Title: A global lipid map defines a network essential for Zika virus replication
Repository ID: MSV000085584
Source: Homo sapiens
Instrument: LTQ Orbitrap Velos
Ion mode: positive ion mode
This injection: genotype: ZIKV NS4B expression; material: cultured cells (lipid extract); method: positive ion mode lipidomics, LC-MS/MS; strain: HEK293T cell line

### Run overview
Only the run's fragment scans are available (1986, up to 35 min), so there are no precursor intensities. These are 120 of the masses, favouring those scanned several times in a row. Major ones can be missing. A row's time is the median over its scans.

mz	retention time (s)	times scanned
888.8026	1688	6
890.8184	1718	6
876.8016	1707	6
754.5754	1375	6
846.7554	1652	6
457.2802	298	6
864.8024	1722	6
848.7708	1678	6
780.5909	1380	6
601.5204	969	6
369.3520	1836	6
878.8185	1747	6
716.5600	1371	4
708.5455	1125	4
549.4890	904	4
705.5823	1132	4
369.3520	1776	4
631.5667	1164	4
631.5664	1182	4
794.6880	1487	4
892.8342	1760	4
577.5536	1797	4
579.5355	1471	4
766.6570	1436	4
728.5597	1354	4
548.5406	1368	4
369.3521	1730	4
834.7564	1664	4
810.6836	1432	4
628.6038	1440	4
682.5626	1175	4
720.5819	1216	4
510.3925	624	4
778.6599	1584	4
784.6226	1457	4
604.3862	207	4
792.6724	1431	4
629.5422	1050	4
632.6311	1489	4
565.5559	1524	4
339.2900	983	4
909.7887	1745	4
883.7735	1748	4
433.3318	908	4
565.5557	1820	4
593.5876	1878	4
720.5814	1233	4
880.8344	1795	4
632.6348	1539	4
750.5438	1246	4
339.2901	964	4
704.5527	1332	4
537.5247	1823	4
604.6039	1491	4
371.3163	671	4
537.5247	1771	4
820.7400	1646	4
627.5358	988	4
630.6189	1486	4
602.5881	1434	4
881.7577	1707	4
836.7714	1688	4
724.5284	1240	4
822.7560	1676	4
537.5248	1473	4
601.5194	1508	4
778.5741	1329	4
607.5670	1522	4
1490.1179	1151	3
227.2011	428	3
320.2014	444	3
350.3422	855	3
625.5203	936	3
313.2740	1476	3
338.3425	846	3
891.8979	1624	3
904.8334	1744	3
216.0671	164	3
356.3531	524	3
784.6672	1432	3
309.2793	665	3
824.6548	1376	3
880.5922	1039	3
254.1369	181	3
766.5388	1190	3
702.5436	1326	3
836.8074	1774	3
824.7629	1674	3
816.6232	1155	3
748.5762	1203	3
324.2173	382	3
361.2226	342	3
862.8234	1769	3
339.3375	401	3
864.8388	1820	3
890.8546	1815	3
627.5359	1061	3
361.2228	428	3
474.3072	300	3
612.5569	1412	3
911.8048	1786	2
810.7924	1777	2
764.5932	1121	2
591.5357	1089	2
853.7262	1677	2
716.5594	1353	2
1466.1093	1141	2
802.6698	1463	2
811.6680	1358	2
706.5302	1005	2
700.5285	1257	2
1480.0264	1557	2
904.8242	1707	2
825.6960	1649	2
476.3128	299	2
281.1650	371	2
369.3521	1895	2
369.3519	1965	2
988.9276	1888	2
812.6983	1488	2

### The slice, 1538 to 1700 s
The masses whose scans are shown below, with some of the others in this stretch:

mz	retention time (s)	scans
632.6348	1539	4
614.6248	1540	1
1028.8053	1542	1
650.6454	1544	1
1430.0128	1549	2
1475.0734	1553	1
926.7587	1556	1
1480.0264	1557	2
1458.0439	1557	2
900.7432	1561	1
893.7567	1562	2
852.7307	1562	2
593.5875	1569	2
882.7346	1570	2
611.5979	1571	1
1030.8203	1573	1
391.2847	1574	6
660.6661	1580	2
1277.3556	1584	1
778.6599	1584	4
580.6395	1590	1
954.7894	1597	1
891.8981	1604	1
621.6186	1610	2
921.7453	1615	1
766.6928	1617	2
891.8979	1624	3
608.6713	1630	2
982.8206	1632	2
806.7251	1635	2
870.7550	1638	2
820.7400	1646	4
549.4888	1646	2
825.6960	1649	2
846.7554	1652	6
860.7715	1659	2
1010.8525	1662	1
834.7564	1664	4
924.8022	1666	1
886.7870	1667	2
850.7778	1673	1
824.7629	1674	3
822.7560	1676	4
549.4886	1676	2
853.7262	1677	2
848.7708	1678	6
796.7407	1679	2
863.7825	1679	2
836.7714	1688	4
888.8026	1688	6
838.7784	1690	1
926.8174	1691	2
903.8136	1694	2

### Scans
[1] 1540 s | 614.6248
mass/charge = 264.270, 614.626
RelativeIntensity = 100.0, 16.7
A weak lead: Cer 42:1;O2, C42H83NO3, [M+H-2H2O]+.
Annotated peaks:
m/z 264.270 C18H34N+
m/z 614.626 C42H80NO+ (precursor)

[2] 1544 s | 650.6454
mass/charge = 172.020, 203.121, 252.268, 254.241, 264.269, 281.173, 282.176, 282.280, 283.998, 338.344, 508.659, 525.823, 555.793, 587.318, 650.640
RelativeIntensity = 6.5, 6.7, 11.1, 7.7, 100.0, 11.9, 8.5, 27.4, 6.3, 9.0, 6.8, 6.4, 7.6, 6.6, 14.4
Fragments are those of a ceramide. Mass fits Cer 18:1;O2/24:0, C42H83NO3, as [M+H]+. Double-bond positions are not determined.
Annotated peaks:
m/z 264.269 C18H34N+
m/z 282.280 C18H36NO+
m/z 338.344 C22H44NO+
m/z 650.640 C42H84NO3+ (precursor)

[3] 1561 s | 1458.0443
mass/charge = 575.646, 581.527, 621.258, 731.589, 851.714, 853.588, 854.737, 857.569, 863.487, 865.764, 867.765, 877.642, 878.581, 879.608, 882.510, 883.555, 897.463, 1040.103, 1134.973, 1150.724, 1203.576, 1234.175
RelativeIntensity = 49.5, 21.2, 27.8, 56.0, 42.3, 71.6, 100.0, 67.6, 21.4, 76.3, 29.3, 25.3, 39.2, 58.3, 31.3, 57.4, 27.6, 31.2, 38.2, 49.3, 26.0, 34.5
Tentative composition C81H151O17P2+. Another ion of the same compound would help confirm this.

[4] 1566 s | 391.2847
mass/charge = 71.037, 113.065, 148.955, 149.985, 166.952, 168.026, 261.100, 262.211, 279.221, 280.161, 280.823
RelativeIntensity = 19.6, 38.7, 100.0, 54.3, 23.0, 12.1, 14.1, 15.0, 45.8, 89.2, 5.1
Tentative composition C24H39O4+. This scan alone may not settle the call. Some main peaks are unassigned, so the spectrum may be mixed.

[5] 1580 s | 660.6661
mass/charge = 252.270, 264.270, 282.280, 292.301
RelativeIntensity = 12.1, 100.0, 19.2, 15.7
The fragments point to ceramide: Cer 18:1;O2/26:0, C44H87NO3, [M+H-H2O]+.
Annotated peaks:
m/z 252.270 C17H34N+
m/z 264.270 C18H34N+
m/z 282.280 C18H36NO+
m/z 292.301 C20H38N+

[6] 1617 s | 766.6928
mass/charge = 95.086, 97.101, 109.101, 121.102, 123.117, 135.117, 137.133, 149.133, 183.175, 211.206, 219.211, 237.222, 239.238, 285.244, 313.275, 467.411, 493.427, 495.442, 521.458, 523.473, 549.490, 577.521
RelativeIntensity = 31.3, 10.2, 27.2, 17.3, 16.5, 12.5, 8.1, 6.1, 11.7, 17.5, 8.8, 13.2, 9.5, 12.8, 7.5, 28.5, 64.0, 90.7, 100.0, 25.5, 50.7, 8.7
Level 3: TG 44:1 | C47H88O6 | [M+NH4]+.
Annotated peaks:
m/z 95.086 C7H11+
m/z 97.101 C7H13+
m/z 109.101 C8H13+
m/z 121.102 C9H13+
m/z 123.117 C9H15+
m/z 135.117 C10H15+
m/z 137.133 C10H17+
m/z 149.133 C11H17+
m/z 183.175 C12H23O+
m/z 211.206 C14H27O+
m/z 219.211 C16H27+
m/z 237.222 C16H29O+
m/z 239.238 C16H31O+
m/z 285.244 C17H33O3+
m/z 313.275 C19H37O3+
m/z 467.411 C29H55O4+
m/z 493.427 C31H57O4+
m/z 495.442 C31H59O4+
m/z 521.458 C33H61O4+
m/z 523.473 C33H63O4+
m/z 549.490 C35H65O4+
m/z 577.521 C37H69O4+

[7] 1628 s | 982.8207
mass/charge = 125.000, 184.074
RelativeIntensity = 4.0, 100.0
[M+H]+ of PC 50:2, C58H112NO8P.
Annotated peaks:
m/z 125.000 C2H6O4P+
m/z 184.074 C5H15NO4P+

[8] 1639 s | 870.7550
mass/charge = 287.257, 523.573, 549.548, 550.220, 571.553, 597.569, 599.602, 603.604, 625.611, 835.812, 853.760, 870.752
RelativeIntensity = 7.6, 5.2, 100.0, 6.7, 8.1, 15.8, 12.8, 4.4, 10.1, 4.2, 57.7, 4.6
Tentative composition C55H100NO6+.
Annotated peaks:
m/z 599.602 C41H77NO+•
m/z 870.752 C55H100NO6+ (precursor)

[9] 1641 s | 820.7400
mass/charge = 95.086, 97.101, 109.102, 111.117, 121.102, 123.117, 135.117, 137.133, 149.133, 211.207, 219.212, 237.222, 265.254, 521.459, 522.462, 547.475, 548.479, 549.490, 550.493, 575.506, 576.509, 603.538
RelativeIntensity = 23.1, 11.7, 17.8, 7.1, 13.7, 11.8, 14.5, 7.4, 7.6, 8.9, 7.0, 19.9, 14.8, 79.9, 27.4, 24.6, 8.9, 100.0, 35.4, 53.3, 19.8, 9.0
Level 3: TG 48:2 | C51H94O6 | [M+NH4]+. Sum composition; the individual chains are not resolved.
Annotated peaks:
m/z 95.086 C7H11+
m/z 97.101 C7H13+
m/z 109.102 C8H13+
m/z 111.117 C8H15+
m/z 121.102 C9H13+
m/z 123.117 C9H15+
m/z 135.117 C10H15+
m/z 137.133 C10H17+
m/z 149.133 C11H17+
m/z 211.207 C14H27O+
m/z 219.212 C16H27+
m/z 237.222 C16H29O+
m/z 265.254 C18H33O+
m/z 521.459 C33H61O4+
m/z 547.475 C35H63O4+
m/z 549.490 C35H65O4+
m/z 575.506 C37H67O4+
m/z 603.538 C39H71O4+

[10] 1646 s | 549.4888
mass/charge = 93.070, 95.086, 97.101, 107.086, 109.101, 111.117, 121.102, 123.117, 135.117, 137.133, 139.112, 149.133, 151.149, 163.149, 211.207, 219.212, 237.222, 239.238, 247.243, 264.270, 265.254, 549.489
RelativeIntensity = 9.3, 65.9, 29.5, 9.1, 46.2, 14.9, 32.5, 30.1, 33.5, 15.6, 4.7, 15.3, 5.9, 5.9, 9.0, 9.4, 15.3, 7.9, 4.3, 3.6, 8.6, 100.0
Composition C35H65O4+; not identified further. Class: Glycerolipids.
Annotated peaks:
m/z 93.070 C7H9+
m/z 95.086 C7H11+
m/z 97.101 C7H13+
m/z 107.086 C8H11+
m/z 109.101 C8H13+
m/z 111.117 C8H15+
m/z 121.102 C9H13+
m/z 123.117 C9H15+
m/z 135.117 C10H15+
m/z 137.133 C10H17+
m/z 139.112 C9H15O+
m/z 149.133 C11H17+
m/z 151.149 C11H19+
m/z 163.149 C12H19+
m/z 211.207 C14H27O+
m/z 219.212 C16H27+
m/z 237.222 C16H29O+
m/z 239.238 C16H31O+
m/z 247.243 C18H31+
m/z 265.254 C18H33O+
m/z 549.489 C35H65O4+ (precursor)

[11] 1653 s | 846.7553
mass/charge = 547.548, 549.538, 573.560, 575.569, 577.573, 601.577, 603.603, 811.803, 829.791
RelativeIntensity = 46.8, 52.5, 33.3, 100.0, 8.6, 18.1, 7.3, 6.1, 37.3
Tentative composition C53H100NO6+. This scan alone may not settle the call.

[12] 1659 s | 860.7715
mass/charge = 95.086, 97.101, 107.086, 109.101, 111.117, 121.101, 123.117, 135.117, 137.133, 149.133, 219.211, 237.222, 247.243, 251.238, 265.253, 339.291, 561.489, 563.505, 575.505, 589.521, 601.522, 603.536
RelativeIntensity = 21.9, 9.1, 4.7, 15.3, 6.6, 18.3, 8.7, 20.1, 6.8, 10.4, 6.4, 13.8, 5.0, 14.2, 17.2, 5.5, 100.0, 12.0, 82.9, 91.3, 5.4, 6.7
Level 3: TG 51:3 | C54H98O6 | [M+NH4]+.
Annotated peaks:
m/z 95.086 C7H11+
m/z 97.101 C7H13+
m/z 107.086 C8H11+
m/z 109.101 C8H13+
m/z 111.117 C8H15+
m/z 121.101 C9H13+
m/z 123.117 C9H15+
m/z 135.117 C10H15+
m/z 137.133 C10H17+
m/z 149.133 C11H17+
m/z 219.211 C16H27+
m/z 237.222 C16H29O+
m/z 247.243 C18H31+
m/z 251.238 C17H31O+
m/z 265.253 C18H33O+
m/z 339.291 C21H39O3+
m/z 561.489 C36H65O4+
m/z 563.505 C36H67O4+
m/z 575.505 C37H67O4+
m/z 589.521 C38H69O4+
m/z 601.522 C39H69O4+
m/z 603.536 C39H71O4+

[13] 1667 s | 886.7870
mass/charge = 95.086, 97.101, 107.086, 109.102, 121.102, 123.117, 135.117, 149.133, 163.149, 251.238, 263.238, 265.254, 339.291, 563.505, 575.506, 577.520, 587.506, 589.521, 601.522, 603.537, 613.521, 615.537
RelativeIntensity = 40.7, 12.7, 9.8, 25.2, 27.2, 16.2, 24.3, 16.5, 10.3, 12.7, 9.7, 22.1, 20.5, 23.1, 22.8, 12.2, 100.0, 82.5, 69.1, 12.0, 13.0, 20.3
Lipid: TG 53:4 (C56H100O6, [M+NH4]+). Sum composition; the individual chains are not resolved.
Annotated peaks:
m/z 95.086 C7H11+
m/z 97.101 C7H13+
m/z 107.086 C8H11+
m/z 109.102 C8H13+
m/z 121.102 C9H13+
m/z 123.117 C9H15+
m/z 135.117 C10H15+
m/z 149.133 C11H17+
m/z 163.149 C12H19+
m/z 251.238 C17H31O+
m/z 263.238 C18H31O+
m/z 265.254 C18H33O+
m/z 339.291 C21H39O3+
m/z 563.505 C36H67O4+
m/z 575.506 C37H67O4+
m/z 577.520 C37H69O4+
m/z 587.506 C38H67O4+
m/z 589.521 C38H69O4+
m/z 601.522 C39H69O4+
m/z 603.537 C39H71O4+
m/z 613.521 C40H69O4+
m/z 615.537 C40H71O4+

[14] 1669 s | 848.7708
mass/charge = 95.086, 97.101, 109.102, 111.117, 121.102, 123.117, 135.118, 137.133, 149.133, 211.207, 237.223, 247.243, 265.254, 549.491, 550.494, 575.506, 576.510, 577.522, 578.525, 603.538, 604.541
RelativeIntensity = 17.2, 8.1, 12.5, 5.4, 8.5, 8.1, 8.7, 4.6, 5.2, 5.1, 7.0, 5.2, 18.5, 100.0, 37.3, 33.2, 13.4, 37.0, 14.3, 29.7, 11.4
[M+NH4]+ of TG 50:2, C53H98O6 (rule-based lipid annotation). Sum composition; the individual chains are not resolved.
Annotated peaks:
m/z 95.086 C7H11+
m/z 97.101 C7H13+
m/z 109.102 C8H13+
m/z 111.117 C8H15+
m/z 121.102 C9H13+
m/z 123.117 C9H15+
m/z 135.118 C10H15+
m/z 137.133 C10H17+
m/z 149.133 C11H17+
m/z 211.207 C14H27O+
m/z 237.223 C16H29O+
m/z 247.243 C18H31+
m/z 265.254 C18H33O+
m/z 549.491 C35H65O4+
m/z 575.506 C37H67O4+
m/z 577.522 C37H69O4+
m/z 603.538 C39H71O4+

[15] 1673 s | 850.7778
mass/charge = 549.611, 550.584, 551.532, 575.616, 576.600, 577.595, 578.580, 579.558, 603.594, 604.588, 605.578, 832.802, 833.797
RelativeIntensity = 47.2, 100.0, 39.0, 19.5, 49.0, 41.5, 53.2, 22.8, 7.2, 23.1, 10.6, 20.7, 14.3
Tentative composition C53H102NO6+. What was isolated is the M+2 isotope of that ion.

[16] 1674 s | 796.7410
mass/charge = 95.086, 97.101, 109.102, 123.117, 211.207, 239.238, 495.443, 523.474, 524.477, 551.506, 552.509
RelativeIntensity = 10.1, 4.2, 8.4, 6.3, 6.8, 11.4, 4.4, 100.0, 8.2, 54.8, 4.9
Lipid: TG 46:0 (C49H94O6, [M+NH4]+).
Annotated peaks:
m/z 95.086 C7H11+
m/z 97.101 C7H13+
m/z 109.102 C8H13+
m/z 123.117 C9H15+
m/z 211.207 C14H27O+
m/z 239.238 C16H31O+
m/z 495.443 C31H59O4+
m/z 523.474 C33H63O4+
m/z 551.506 C35H67O4+

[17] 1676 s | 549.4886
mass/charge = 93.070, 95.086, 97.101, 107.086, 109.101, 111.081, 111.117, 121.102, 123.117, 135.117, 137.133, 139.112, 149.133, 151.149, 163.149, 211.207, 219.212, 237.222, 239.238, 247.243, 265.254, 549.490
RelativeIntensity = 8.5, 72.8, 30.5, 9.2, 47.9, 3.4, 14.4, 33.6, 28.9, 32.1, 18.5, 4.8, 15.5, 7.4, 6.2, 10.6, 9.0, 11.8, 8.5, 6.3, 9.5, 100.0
Composition C35H65O4+; not identified further. Class: Glycerolipids.
Annotated peaks:
m/z 93.070 C7H9+
m/z 95.086 C7H11+
m/z 97.101 C7H13+
m/z 107.086 C8H11+
m/z 109.101 C8H13+
m/z 111.081 C7H11O+
m/z 111.117 C8H15+
m/z 121.102 C9H13+
m/z 123.117 C9H15+
m/z 135.117 C10H15+
m/z 137.133 C10H17+
m/z 139.112 C9H15O+
m/z 149.133 C11H17+
m/z 151.149 C11H19+
m/z 163.149 C12H19+
m/z 211.207 C14H27O+
m/z 219.212 C16H27+
m/z 237.222 C16H29O+
m/z 239.238 C16H31O+
m/z 247.243 C18H31+
m/z 265.254 C18H33O+
m/z 549.490 C35H65O4+ (precursor)

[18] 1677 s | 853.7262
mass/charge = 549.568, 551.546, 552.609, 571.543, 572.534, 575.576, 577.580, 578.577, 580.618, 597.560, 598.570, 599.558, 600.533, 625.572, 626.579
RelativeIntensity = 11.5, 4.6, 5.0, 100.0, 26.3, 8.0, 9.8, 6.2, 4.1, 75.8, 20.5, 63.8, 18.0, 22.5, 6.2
Elutes with scan 14, and together they fit one molecule, C53H98O6, as [M+NH4]+ there and [M+Na]+ here. The ion is then C53H98NaO6+.
Annotated peaks:
m/z 571.543 C37H72NaO2+
m/z 597.560 C39H74NaO2+

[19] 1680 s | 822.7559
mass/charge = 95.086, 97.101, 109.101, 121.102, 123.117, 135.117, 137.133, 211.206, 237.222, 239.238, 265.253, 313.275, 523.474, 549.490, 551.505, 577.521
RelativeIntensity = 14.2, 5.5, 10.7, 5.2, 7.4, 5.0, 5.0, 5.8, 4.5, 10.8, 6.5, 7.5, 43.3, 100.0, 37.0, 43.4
triacylglycerol; TG 48:1; C51H96O6; [M+NH4]+.
Annotated peaks:
m/z 95.086 C7H11+
m/z 97.101 C7H13+
m/z 109.101 C8H13+
m/z 121.102 C9H13+
m/z 123.117 C9H15+
m/z 135.117 C10H15+
m/z 137.133 C10H17+
m/z 211.206 C14H27O+
m/z 237.222 C16H29O+
m/z 239.238 C16H31O+
m/z 265.253 C18H33O+
m/z 313.275 C19H37O3+
m/z 523.474 C33H63O4+
m/z 549.490 C35H65O4+
m/z 551.505 C35H67O4+
m/z 577.521 C37H69O4+

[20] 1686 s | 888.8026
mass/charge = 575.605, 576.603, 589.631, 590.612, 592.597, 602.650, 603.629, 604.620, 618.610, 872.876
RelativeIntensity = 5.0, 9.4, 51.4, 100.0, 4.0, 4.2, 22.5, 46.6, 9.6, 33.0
Tentative composition C56H106NO6+.

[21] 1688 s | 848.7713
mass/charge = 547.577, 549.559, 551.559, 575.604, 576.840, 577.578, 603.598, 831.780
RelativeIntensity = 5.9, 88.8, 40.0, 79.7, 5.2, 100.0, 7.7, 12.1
Tentative composition C53H102NO6+.

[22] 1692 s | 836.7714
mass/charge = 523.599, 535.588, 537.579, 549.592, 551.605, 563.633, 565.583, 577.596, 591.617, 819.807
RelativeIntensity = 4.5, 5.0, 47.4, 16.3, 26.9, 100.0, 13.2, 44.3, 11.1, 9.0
Composition C52H102NO6+; not identified further. This scan alone may not settle the call.

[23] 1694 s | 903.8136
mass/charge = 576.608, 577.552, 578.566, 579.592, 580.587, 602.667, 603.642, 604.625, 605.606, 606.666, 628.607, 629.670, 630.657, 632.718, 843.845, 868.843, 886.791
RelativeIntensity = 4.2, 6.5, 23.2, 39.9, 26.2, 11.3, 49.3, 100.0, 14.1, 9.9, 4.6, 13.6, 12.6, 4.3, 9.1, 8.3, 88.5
Tentative composition C56H107N2O6+. Another ion of the same compound would help confirm this.

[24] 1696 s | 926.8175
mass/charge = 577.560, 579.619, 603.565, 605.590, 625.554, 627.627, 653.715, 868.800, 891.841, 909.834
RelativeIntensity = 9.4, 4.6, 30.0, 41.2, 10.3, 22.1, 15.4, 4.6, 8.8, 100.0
Tentative composition C59H108NO6+. Some main peaks are unassigned, so the spectrum may be mixed.

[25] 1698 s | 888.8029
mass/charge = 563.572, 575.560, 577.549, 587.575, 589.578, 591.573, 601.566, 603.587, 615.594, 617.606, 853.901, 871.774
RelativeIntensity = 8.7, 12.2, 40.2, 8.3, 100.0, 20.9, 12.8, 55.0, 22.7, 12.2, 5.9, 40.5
Composition C56H106NO6+; not identified further.

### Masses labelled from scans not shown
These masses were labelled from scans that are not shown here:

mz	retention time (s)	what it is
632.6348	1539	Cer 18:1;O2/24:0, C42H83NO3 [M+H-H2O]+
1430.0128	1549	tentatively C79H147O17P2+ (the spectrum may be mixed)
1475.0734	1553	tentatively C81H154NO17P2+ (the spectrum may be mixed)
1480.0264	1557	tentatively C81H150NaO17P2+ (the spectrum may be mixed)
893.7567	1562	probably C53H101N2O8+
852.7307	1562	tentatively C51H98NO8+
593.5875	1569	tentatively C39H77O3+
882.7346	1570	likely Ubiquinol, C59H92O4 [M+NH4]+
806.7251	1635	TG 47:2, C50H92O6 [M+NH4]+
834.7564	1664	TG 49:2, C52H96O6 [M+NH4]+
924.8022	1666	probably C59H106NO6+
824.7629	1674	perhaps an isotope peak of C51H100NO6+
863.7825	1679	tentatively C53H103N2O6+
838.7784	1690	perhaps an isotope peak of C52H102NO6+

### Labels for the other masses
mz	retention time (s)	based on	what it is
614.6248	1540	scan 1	tentatively Cer 42:1;O2, C42H83NO3 [M+H-2H2O]+
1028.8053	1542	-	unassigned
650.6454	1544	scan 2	Cer 18:1;O2/24:0, C42H83NO3 [M+H]+
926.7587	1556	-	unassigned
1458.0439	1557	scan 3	tentatively C81H151O17P2+
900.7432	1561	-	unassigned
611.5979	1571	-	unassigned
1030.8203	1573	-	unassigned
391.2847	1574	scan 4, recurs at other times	tentatively C24H39O4+ (the spectrum may be mixed) (perhaps background, or a peak's tail)
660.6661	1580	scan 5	Cer 18:1;O2/26:0, C44H87NO3 [M+H-H2O]+
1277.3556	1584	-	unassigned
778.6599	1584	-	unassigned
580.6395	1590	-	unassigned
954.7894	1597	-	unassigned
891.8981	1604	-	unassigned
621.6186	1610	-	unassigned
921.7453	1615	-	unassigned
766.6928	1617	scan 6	TG 44:1, C47H88O6 [M+NH4]+
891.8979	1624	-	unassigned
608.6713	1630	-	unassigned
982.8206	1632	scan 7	PC 50:2, C58H112NO8P [M+H]+
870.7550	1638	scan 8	tentatively C55H100NO6+
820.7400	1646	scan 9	TG 48:2, C51H94O6 [M+NH4]+
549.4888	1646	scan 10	C35H65O4+
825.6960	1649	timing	probably [M+Na]+ of the molecule that gives 820.7400 (TG 48:2)
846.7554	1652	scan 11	tentatively C53H100NO6+
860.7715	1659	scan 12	TG 51:3, C54H98O6 [M+NH4]+
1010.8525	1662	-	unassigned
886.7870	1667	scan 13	TG 53:4, C56H100O6 [M+NH4]+
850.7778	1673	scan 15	perhaps an isotope peak of C53H102NO6+
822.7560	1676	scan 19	TG 48:1, C51H96O6 [M+NH4]+
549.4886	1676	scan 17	C35H65O4+
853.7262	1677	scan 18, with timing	probably [M+Na]+ of the molecule that gives 848.7708 (TG 50:2)
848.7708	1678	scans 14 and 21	TG 50:2, C53H98O6 [M+NH4]+
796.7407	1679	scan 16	TG 46:0, C49H94O6 [M+NH4]+
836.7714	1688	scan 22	probably C52H102NO6+
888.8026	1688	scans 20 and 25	tentatively C56H106NO6+
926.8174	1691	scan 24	tentatively C59H108NO6+ (the spectrum may be mixed)
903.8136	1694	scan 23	tentatively C56H107N2O6+

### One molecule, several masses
- At 1646 s, 2 masses probably come from one molecule, TG 48:2 (C51H94O6): 820.7400 [M+NH4]+ and 825.6960 [M+Na]+.
- At 1678 s, 2 masses probably come from one molecule, TG 50:2 (C53H98O6): 848.7708 [M+NH4]+ and 853.7262 [M+Na]+.